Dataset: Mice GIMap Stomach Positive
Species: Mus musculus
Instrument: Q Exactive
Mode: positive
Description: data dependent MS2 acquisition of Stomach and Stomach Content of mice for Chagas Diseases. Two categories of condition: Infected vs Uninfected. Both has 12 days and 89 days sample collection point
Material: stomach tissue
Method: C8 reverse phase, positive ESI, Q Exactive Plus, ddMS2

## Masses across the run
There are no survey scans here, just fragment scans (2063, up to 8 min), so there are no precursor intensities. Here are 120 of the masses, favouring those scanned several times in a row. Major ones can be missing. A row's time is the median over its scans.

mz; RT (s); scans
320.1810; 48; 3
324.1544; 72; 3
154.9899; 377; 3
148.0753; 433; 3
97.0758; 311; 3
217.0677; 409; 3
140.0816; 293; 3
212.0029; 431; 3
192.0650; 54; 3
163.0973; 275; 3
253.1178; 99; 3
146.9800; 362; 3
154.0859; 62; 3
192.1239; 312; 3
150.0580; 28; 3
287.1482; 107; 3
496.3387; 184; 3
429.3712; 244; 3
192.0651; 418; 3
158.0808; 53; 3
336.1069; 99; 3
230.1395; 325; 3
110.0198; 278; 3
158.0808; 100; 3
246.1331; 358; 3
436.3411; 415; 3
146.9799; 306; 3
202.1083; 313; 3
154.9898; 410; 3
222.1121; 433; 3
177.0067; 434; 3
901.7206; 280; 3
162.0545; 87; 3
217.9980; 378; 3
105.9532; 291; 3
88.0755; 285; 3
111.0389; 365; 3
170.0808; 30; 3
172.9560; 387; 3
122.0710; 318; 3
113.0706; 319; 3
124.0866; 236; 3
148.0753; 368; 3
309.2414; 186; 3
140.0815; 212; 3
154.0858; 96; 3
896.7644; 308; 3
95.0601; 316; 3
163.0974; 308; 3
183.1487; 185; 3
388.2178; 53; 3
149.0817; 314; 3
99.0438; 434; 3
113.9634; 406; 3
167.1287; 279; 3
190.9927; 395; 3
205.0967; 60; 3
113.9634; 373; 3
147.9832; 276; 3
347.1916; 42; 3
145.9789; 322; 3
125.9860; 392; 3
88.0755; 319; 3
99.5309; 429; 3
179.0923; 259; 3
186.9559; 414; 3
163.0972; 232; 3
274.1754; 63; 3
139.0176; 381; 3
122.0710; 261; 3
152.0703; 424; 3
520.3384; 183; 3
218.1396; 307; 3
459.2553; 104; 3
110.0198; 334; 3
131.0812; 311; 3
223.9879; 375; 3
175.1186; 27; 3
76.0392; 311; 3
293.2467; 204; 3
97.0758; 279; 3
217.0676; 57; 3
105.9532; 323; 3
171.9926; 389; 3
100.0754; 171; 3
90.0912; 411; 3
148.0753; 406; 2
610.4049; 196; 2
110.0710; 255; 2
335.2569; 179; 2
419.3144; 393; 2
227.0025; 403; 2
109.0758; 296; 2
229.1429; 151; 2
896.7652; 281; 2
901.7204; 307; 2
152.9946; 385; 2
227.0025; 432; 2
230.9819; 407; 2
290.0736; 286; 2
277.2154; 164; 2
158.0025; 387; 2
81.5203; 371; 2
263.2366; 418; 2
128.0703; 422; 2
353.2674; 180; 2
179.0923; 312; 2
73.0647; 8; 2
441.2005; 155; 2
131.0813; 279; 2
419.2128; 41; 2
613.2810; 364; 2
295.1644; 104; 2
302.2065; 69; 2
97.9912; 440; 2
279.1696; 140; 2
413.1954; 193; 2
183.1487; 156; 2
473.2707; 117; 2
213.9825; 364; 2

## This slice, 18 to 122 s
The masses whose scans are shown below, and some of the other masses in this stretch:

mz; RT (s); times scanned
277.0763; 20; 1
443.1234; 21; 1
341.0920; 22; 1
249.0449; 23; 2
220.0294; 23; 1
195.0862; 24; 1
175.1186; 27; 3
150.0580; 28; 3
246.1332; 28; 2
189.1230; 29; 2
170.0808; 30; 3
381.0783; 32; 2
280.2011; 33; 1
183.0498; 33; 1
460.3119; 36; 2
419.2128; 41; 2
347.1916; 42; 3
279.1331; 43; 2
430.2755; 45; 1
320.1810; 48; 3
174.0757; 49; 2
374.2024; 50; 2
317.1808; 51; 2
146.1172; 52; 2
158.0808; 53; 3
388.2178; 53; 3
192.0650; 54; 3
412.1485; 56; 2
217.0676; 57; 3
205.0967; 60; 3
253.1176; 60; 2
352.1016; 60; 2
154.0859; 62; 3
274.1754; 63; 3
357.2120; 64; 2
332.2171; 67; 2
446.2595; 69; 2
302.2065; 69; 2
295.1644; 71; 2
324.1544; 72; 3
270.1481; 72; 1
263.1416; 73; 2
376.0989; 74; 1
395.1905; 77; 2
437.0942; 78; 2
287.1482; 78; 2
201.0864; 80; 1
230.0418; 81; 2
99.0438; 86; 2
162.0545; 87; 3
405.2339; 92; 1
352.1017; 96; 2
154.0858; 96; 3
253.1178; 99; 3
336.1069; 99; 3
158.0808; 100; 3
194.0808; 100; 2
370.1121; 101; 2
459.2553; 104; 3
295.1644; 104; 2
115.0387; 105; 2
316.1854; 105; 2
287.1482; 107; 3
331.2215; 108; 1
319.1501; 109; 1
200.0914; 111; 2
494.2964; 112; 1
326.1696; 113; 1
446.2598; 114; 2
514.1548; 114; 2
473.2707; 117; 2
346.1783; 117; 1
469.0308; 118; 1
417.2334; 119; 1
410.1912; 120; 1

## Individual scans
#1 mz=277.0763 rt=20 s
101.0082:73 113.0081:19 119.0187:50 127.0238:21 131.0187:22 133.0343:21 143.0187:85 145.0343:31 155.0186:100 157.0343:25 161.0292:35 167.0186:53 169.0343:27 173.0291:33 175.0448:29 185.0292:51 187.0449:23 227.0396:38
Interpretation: Precursor loses C5H8O4 to 145.0343, C6H10O4 to 131.0187.

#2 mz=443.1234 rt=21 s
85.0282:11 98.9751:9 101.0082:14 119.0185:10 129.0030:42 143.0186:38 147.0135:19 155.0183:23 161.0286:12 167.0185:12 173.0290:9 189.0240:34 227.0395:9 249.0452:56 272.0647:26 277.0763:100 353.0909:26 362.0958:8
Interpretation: Precursor loses C12H20O10 to 119.0185. Fragments with one fitting formula: 85.0282 C4H5O2+.

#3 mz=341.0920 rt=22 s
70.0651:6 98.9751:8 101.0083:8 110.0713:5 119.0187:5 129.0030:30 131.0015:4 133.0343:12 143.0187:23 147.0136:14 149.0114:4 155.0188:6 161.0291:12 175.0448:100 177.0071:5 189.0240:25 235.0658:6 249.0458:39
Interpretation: Precursor loses C6H12O6 to 161.0291. Fragments with one fitting formula: 110.0713 C5H8N3+, 70.0651 C4H8N+.

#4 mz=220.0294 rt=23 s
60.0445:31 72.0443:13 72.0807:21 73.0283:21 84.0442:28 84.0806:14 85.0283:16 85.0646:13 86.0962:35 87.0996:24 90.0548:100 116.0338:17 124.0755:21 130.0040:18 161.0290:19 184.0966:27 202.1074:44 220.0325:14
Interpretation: Fragments with one fitting formula: 60.0445 C2H6NO+.

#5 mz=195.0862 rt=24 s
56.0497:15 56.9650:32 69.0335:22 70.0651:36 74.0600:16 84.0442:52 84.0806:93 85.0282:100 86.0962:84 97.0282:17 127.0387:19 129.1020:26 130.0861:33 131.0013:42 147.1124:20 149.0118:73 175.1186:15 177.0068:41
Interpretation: Fragments with one fitting formula: 130.0861 C6H12NO2+, 84.0806 C5H10N+, 84.0442 C4H6NO+, 74.0600 C3H8NO+, 70.0651 C4H8N+, 56.0497 C3H6N+.

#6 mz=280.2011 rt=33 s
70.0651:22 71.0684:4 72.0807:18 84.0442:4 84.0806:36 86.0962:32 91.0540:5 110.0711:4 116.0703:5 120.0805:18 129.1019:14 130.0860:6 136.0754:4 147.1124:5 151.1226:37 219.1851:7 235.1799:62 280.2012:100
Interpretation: Ion formula probably C15H26N3O2+.
Annotated peaks:
- 70.0651: C4H8N+
- 72.0807: C4H10N+
- 84.0442: C4H6NO+
- 84.0806: C5H10N+
- 86.0962: C5H12N+
- 91.0540: C7H7+
- 110.0711: C5H8N3+
- 116.0703: C5H10NO2+
- 120.0805: C8H10N+
- 129.1019: C6H13N2O+
- 130.0860: C6H12NO2+
- 136.0754: C8H10NO+
- 147.1124: C6H15N2O2+
- 151.1226: C9H15N2+
- 219.1851: C14H23N2+ loss of CH3NO2
- 235.1799: C14H23N2O+ loss of CH3NO
- 280.2012: precursor

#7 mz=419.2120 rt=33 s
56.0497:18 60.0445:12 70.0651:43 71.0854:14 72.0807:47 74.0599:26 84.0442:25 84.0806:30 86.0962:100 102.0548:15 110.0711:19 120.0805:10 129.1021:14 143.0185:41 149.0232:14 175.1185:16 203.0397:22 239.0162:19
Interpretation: Ion C17H31N4O8+, likely [M+H]+ of C17H30N4O8; structure open. This scan alone may not settle the call.
Annotated peaks:
- 56.0497: C3H6N+
- 60.0445: C2H6NO+
- 70.0651: C4H8N+
- 71.0854: C5H11+
- 72.0807: C4H10N+
- 74.0599: C3H8NO+
- 84.0442: C4H6NO+
- 84.0806: C5H10N+
- 86.0962: C5H12N+
- 102.0548: C4H8NO2+
- 110.0711: C5H8N3+
- 120.0805: C8H10N+
- 129.1021: C6H13N2O+
- 149.0232: C8H5O3+
- 175.1185: C6H15N4O2+
- 203.0397: C5H7N4O5+

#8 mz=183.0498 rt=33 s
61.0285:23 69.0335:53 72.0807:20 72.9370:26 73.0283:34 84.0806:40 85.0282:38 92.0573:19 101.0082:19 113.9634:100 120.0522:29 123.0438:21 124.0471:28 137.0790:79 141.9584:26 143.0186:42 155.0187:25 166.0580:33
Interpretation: Precursor loses C2H4 to 155.0187. Fragments with one fitting formula: 73.0283 C3H5O2+, 61.0285 C2H5O2+.

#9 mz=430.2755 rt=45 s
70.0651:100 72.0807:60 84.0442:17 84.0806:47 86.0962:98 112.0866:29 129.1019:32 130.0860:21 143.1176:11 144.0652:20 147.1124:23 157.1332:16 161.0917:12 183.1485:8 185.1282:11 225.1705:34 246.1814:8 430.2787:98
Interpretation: Ion C18H36N7O5+, likely [M+H]+ of C18H35N7O5; structure open. Class: Polypeptides. This scan alone may not settle the call.
Annotated peaks:
- 70.0651: C4H8N+
- 72.0807: C4H10N+
- 84.0442: C4H6NO+
- 84.0806: C5H10N+
- 86.0962: C5H12N+
- 112.0866: C5H10N3+
- 129.1019: C6H13N2O+
- 130.0860: C6H12NO2+
- 143.1176: C7H15N2O+
- 144.0652: C6H10NO3+
- 147.1124: C6H15N2O2+
- 157.1332: C8H17N2O+
- 161.0917: C6H13N2O3+
- 183.1485: C10H19N2O+
- 185.1282: C9H17N2O2+
- 225.1705: C11H21N4O+
- 246.1814: C11H24N3O3+
- 430.2787: precursor

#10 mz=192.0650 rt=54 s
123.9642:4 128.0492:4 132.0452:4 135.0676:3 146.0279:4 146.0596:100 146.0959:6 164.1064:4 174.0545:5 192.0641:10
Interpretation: Ion C10H10NO3+, likely [M+H]+ of C10H9NO3; structure open.
Ranked candidates for C10H9NO3 [M+H]+:
- (2-oxo-2,3-dihydro-1H-indol-3-yl)acetic acid, O=C(O)CC1C(O)=Nc2ccccc21 0.45
- 5-hydroxyindole-3-acetic acid, O=C(O)Cc1c[nH]c2ccc(O)cc12 0.10
- other 0.45
Annotated peaks:
- 146.0596: C9H8NO+ loss of CH2O2
- 174.0545: C10H8NO2+ loss of H2O
- 192.0641: precursor

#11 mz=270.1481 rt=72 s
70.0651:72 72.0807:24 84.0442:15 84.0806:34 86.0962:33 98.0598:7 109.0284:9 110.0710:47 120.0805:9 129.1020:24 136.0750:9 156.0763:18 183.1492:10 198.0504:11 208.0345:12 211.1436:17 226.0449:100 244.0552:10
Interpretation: Ion formula probably C17H20NO2+. The call may need more than this one scan.

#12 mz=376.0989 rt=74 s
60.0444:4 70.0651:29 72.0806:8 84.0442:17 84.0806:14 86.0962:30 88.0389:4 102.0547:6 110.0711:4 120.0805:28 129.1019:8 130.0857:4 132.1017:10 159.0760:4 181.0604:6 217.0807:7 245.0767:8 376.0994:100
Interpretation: Fragments with one fitting formula: 159.0760 C6H11N2O3+, 132.1017 C6H14NO2+, 130.0857 C6H12NO2+, 129.1019 C6H13N2O+, 120.0805 C8H10N+, 110.0711 C5H8N3+, 102.0547 C4H8NO2+, 88.0389 C3H6NO2+, 86.0962 C5H12N+, 84.0806 C5H10N+, 84.0442 C4H6NO+, 72.0806 C4H10N+, 70.0651 C4H8N+, 60.0444 C2H6NO+. Formula candidates: C14H22N3O5S2+, score 0.15.

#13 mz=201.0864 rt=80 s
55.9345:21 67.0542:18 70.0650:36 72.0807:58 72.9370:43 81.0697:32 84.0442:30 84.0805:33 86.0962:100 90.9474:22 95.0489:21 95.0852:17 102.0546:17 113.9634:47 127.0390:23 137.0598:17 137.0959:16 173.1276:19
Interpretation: Ion formula probably C8H13N2O4+.
Annotated peaks:
- 67.0542: C5H7+
- 70.0650: C4H8N+
- 72.0807: C4H10N+
- 81.0697: C6H9+
- 84.0442: C4H6NO+
- 84.0805: C5H10N+
- 86.0962: C5H12N+
- 95.0489: C6H7O+
- 95.0852: C7H11+
- 102.0546: C4H8NO2+ loss of C4H5NO2
- 127.0390: C6H7O3+ loss of C2H6N2O

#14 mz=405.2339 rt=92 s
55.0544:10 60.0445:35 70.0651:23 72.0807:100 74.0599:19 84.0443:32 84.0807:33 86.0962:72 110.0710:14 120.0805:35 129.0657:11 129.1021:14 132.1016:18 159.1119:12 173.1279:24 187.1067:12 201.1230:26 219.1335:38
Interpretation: Ion C17H33N4O7+, likely [M+H]+ of C17H32N4O7; structure open. Class: Polypeptides.
Annotated peaks:
- 55.0544: C4H7+
- 60.0445: C2H6NO+
- 70.0651: C4H8N+
- 72.0807: C4H10N+
- 74.0599: C3H8NO+
- 84.0443: C4H6NO+
- 84.0807: C5H10N+
- 86.0962: C5H12N+
- 110.0710: C5H8N3+
- 120.0805: C8H10N+
- 129.0657: C5H9N2O2+
- 129.1021: C6H13N2O+
- 132.1016: C6H14NO2+
- 159.1119: C7H15N2O2+
- 173.1279: C8H17N2O2+
- 187.1067: C8H15N2O3+
- 201.1230: C9H17N2O3+
- 219.1335: C9H19N2O4+

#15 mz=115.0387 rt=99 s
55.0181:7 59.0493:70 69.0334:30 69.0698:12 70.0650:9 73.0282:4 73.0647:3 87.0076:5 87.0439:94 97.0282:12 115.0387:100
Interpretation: Level 3: related to the [M+H]+ ion of 4-Hydroxy-6-methyl-2-pyrone, Cc1cc(O)cc(=O)o1, with -C (-12.0000 Da). Ion C5H7O3+, neutral C5H6O3. The link is tentative.
Annotated peaks:
- 55.0181: C3H3O+ loss of C2H4O2
- 59.0493: C3H7O+ loss of C2O2
- 69.0334: C4H5O+ loss of CH2O2
- 73.0282: C3H5O2+ loss of C2H2O
- 87.0076: C3H3O3+ loss of C2H4
- 87.0439: C4H7O2+ loss of CO
- 97.0282: C5H5O2+ loss of H2O
- 115.0387: precursor

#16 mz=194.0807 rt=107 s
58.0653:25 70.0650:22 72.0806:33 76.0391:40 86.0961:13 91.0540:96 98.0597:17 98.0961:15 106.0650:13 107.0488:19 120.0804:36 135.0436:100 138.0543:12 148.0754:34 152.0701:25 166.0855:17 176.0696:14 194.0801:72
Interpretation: Ion C10H12NO3+, likely [M+H]+ of C10H11NO3; structure open.
Ranked candidates for C10H11NO3 [M+H]+:
- Phenylacetylglycine, O=C(O)CNC(=O)Cc1ccccc1 0.48
- N-acetyl-N-hydroxy-2-phenylacetamide, CC(=O)N(O)C(=O)Cc1ccccc1 0.04
- other 0.48
Annotated peaks:
- 58.0653: C3H8N+
- 70.0650: C4H8N+
- 76.0391: C2H6NO2+
- 91.0540: C7H7+
- 98.0597: C5H8NO+ loss of C5H4O2
- 106.0650: C7H8N+ loss of C3H4O3
- 107.0488: C7H7O+ loss of C3H5NO2
- 120.0804: C8H10N+ loss of C2H2O3
- 135.0436: C8H7O2+ loss of C2H5NO
- 138.0543: C7H8NO2+ loss of C3H4O
- 148.0754: C9H10NO+ loss of CH2O2
- 152.0701: C8H10NO2+ loss of C2H2O
- 166.0855: C9H12NO2+ loss of CO
- 176.0696: C10H10NO2+ loss of H2O
- 194.0801: precursor

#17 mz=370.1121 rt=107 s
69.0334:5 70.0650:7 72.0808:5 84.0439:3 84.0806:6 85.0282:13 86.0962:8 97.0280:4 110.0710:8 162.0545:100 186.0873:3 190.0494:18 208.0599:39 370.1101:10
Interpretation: Ion C16H20NO9+, likely [M+H]+ of C16H19NO9; structure open.
Ranked candidates for C16H19NO9 [M+H]+:
- 7-hydroxy-2-oxindole-3-acetic acid beta-glucoside, O=C(O)CC1C(=O)Nc2c(OC3OC(CO)C(O)C(O)C3O)cccc21 0.22
- other 0.78
Annotated peaks:
- 69.0334: C4H5O+
- 70.0650: C4H8N+
- 72.0808: C4H10N+
- 84.0806: C5H10N+
- 85.0282: C4H5O2+
- 86.0962: C5H12N+
- 97.0280: C5H5O2+
- 162.0545: C9H8NO2+
- 190.0494: C10H8NO3+
- 208.0599: C10H10NO4+
- 370.1101: precursor

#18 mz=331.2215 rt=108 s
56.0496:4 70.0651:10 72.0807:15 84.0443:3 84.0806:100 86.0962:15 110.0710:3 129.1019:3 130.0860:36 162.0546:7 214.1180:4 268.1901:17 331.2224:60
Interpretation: Ion C16H31N2O5+, likely [M+H]+ of C16H30N2O5; structure open. Class: Carboxylic acids and derivatives.
Ranked candidates for C16H30N2O5 [M+H]+:
- NC(CCCCNC(=O)CCCCCCCCC(=O)O)C(=O)O (in silico) 0.12
- NCCCCC(NC(=O)CCCCCCCCC(=O)O)C(=O)O (in silico) 0.07
- other 0.81
Annotated peaks:
- 70.0651: C4H8N+
- 72.0807: C4H10N+
- 84.0806: C5H10N+
- 86.0962: C5H12N+
- 130.0860: C6H12NO2+
- 162.0546: C9H8NO2+
- 268.1901: C15H26NO3+ loss of CH5NO2
- 331.2224: precursor

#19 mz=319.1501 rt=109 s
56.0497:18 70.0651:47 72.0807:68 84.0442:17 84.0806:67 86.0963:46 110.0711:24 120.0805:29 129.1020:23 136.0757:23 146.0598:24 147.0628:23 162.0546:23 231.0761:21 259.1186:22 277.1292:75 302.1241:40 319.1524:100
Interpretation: Precursor loses NH3 to 302.1241. Formula candidates: C14H19N6O3+, score 0.59. The first would be C14H18N6O3 as [M+H]+. Under C14H19N6O3+: fragment formulas: 302.1241 C14H16N5O3+, 277.1292 C13H17N4O3+, 259.1186 C13H15N4O2+, 231.0761 C12H11N2O3+, 162.0546 C9H8NO2+, 146.0598 C9H8NO+, 136.0757 C8H10NO+, 129.1020 C6H13N2O+, 120.0805 C8H10N+, 110.0711 C5H8N3+, 86.0963 C5H12N+, 84.0806 C5H10N+, 84.0442 C4H6NO+, 72.0807 C4H10N+, 70.0651 C4H8N+, 56.0497 C3H6N+.

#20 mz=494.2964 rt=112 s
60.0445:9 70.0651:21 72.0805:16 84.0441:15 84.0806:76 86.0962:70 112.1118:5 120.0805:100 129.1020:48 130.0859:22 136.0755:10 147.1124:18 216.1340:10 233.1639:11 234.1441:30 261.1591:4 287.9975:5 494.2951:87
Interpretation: Formula candidates: C24H40N5O6+, score 0.59. The first would be C24H39N5O6 as [M+H]+. Under C24H40N5O6+: fragment formulas: 261.1591 C15H21N2O2+, 234.1441 C9H20N3O4+, 233.1639 C14H21N2O+, 216.1340 C9H18N3O3+, 147.1124 C6H15N2O2+, 136.0755 C8H10NO+, 130.0859 C6H12NO2+, 129.1020 C6H13N2O+, 120.0805 C8H10N+, 112.1118 C7H14N+, 86.0962 C5H12N+, 84.0806 C5H10N+, 84.0441 C4H6NO+, 72.0805 C4H10N+, 70.0651 C4H8N+, 60.0445 C2H6NO+.

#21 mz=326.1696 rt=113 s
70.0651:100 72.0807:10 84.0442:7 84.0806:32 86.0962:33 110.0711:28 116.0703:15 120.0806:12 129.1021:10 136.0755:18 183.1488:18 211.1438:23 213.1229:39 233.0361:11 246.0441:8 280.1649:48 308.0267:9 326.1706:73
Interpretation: Precursor loses CH2O2 to 280.1649. Formula candidates: C15H24N3O5+, score 0.60. The first would be C15H23N3O5 as [M+H]+. Under C15H24N3O5+: assigned product ions: 280.1649 C14H22N3O3+, 213.1229 C10H17N2O3+, 211.1438 C11H19N2O2+, 183.1488 C10H19N2O+, 136.0755 C8H10NO+, 129.1021 C6H13N2O+, 120.0806 C8H10N+, 116.0703 C5H10NO2+, 110.0711 C5H8N3+, 86.0962 C5H12N+, 84.0806 C5H10N+, 84.0442 C4H6NO+, 72.0807 C4H10N+, 70.0651 C4H8N+.

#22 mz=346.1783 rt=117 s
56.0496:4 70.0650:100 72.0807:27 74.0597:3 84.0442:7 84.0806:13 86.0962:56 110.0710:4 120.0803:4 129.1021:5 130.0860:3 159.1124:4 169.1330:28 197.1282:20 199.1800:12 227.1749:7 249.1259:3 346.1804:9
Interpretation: Ion C15H28N3O4S+, likely [M+H]+ of C15H27N3O4S; structure open. Class: Carboxylic acids and derivatives.
Ranked candidates for C15H27N3O4S [M+H]+:
- Pro-Val-Met, CSCCC(NC(=O)C(NC(=O)C1CCCN1)C(C)C)C(=O)O 0.08
- Pro-Met-Val, CSCCC(NC(=O)C1CCCN1)C(=O)NC(C(=O)O)C(C)C 0.03
- other 0.89
Annotated peaks:
- 70.0650: C4H8N+
- 72.0807: C4H10N+
- 84.0442: C4H6NO+
- 84.0806: C5H10N+
- 86.0962: C5H12N+
- 110.0710: C5H8N3+
- 120.0803: C8H10N+
- 129.1021: C6H13N2O+
- 169.1330: C9H17N2O+
- 197.1282: C10H17N2O2+
- 199.1800: C11H23N2O+
- 227.1749: C12H23N2O2+
- 346.1804: precursor

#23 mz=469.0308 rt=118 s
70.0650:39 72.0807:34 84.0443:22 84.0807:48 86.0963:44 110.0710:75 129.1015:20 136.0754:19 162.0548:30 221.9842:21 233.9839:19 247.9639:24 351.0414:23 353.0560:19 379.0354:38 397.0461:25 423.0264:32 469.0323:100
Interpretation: Precursor loses CH2O2 to 423.0264. Fragments with one fitting formula: 136.0754 C8H10NO+, 129.1015 C6H13N2O+, 110.0710 C5H8N3+, 86.0963 C5H12N+, 84.0807 C5H10N+, 84.0443 C4H6NO+, 72.0807 C4H10N+, 70.0650 C4H8N+.

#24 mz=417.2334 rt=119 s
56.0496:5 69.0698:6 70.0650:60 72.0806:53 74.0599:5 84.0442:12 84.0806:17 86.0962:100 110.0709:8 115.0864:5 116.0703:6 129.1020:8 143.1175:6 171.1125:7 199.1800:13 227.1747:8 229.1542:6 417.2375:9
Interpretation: Ion C18H33N4O7+, likely [M+H]+ of C18H32N4O7; structure open. Class: Polypeptides.
Annotated peaks:
- 56.0496: C3H6N+
- 69.0698: C5H9+
- 70.0650: C4H8N+
- 72.0806: C4H10N+
- 74.0599: C3H8NO+
- 84.0442: C4H6NO+
- 84.0806: C5H10N+
- 86.0962: C5H12N+
- 110.0709: C5H8N3+
- 115.0864: C5H11N2O+
- 116.0703: C5H10NO2+
- 129.1020: C6H13N2O+
- 143.1175: C7H15N2O+
- 171.1125: C8H15N2O2+
- 199.1800: C11H23N2O+
- 227.1747: C12H23N2O2+
- 229.1542: C11H21N2O3+
- 417.2375: precursor

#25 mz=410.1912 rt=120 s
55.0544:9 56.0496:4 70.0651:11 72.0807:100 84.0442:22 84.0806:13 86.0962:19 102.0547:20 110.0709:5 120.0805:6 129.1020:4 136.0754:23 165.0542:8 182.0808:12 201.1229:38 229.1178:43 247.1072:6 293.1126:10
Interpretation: Ion C19H28N3O7+, likely [M+H]+ of C19H27N3O7; structure open. Class: Polypeptides.
Ranked candidates for C19H27N3O7 [M+H]+:
- Val-Glu-Tyr, CC(C)C(N)C(=O)NC(CCC(=O)O)C(=O)NC(Cc1ccc(O)cc1)C(=O)O 0.48
- Glu-Val-Tyr, CC(C)C(NC(=O)C(N)CCC(=O)O)C(=O)NC(Cc1ccc(O)cc1)C(=O)O 0.08
- other 0.44
Annotated peaks:
- 55.0544: C4H7+
- 56.0496: C3H6N+
- 70.0651: C4H8N+
- 72.0807: C4H10N+
- 84.0442: C4H6NO+
- 84.0806: C5H10N+
- 86.0962: C5H12N+
- 102.0547: C4H8NO2+
- 110.0709: C5H8N3+
- 120.0805: C8H10N+
- 129.1020: C6H13N2O+
- 136.0754: C8H10NO+
- 165.0542: C9H9O3+
- 182.0808: C9H12NO3+
- 201.1229: C9H17N2O3+
- 229.1178: C10H17N2O4+
- 247.1072: C13H15N2O3+
- 293.1126: C14H17N2O5+

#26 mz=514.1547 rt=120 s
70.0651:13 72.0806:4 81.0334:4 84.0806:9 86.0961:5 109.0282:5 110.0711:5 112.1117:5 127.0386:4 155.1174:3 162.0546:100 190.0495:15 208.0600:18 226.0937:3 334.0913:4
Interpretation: Ion formula C22H28NO13+; adduct and structure open.
Annotated peaks:
- 70.0651: C4H8N+
- 72.0806: C4H10N+
- 84.0806: C5H10N+
- 86.0961: C5H12N+
- 109.0282: C6H5O2+
- 112.1117: C7H14N+
- 162.0546: C9H8NO2+
- 190.0495: C10H8NO3+
- 208.0600: C10H10NO4+
- 334.0913: C16H16NO7+

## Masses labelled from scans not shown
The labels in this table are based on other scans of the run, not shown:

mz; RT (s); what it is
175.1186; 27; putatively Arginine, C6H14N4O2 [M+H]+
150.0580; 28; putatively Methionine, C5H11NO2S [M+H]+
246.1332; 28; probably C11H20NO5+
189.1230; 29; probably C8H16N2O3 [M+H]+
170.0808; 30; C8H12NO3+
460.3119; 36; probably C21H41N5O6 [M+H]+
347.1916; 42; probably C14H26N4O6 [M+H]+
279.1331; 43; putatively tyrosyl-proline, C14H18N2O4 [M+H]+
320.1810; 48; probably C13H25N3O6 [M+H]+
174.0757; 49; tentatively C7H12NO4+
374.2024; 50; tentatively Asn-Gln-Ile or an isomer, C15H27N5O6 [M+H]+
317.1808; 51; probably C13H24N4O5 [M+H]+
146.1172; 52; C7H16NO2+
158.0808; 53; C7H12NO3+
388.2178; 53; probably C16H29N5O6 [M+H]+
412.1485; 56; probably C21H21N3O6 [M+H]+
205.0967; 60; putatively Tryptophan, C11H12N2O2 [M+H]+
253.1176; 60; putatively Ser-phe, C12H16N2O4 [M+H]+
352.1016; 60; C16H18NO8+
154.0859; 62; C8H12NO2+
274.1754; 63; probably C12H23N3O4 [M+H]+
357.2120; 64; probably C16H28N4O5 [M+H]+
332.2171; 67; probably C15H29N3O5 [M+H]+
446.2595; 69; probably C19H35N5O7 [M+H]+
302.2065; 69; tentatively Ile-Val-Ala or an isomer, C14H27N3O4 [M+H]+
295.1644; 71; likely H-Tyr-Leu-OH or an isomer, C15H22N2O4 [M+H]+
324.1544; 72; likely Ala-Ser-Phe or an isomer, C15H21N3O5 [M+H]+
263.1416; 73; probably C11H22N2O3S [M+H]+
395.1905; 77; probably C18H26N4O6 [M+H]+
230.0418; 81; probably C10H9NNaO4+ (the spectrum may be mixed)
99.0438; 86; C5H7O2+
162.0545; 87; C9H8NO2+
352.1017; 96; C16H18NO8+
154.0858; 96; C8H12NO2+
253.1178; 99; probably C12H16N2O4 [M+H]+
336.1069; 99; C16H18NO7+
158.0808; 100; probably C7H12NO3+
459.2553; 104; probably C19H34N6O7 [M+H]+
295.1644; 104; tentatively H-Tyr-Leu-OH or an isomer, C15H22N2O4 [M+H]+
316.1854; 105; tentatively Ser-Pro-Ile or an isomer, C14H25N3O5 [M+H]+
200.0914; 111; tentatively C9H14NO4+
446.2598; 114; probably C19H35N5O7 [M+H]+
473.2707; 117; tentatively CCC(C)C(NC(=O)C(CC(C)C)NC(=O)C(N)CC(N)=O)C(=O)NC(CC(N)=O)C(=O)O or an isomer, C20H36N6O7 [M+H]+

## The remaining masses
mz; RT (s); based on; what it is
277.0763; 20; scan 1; unassigned
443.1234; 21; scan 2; unassigned
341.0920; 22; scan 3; unassigned
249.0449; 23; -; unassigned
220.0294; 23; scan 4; unassigned
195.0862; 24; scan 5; unassigned
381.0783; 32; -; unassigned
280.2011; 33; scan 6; tentatively C15H26N3O2+
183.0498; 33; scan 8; unassigned
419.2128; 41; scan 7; probably C17H30N4O8 [M+H]+
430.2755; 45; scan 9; probably C18H35N7O5 [M+H]+
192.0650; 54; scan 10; probably C10H9NO3 [M+H]+
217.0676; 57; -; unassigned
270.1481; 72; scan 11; tentatively C17H20NO2+
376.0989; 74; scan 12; unassigned
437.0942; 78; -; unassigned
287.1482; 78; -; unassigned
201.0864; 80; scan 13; tentatively C8H13N2O4+
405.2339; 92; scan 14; probably C17H32N4O7 [M+H]+
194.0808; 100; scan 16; probably C10H11NO3 [M+H]+
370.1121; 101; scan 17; probably C16H19NO9 [M+H]+
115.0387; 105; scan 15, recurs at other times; probably C5H6O3 [M+H]+ (perhaps background, or a peak's tail)
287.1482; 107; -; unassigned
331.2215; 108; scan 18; probably C16H30N2O5 [M+H]+
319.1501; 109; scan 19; unassigned
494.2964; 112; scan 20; unassigned
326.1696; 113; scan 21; unassigned
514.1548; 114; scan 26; C22H28NO13+
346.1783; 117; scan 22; probably C15H27N3O4S [M+H]+
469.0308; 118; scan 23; unassigned
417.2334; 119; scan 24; probably C18H32N4O7 [M+H]+
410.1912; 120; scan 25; probably C19H27N3O7 [M+H]+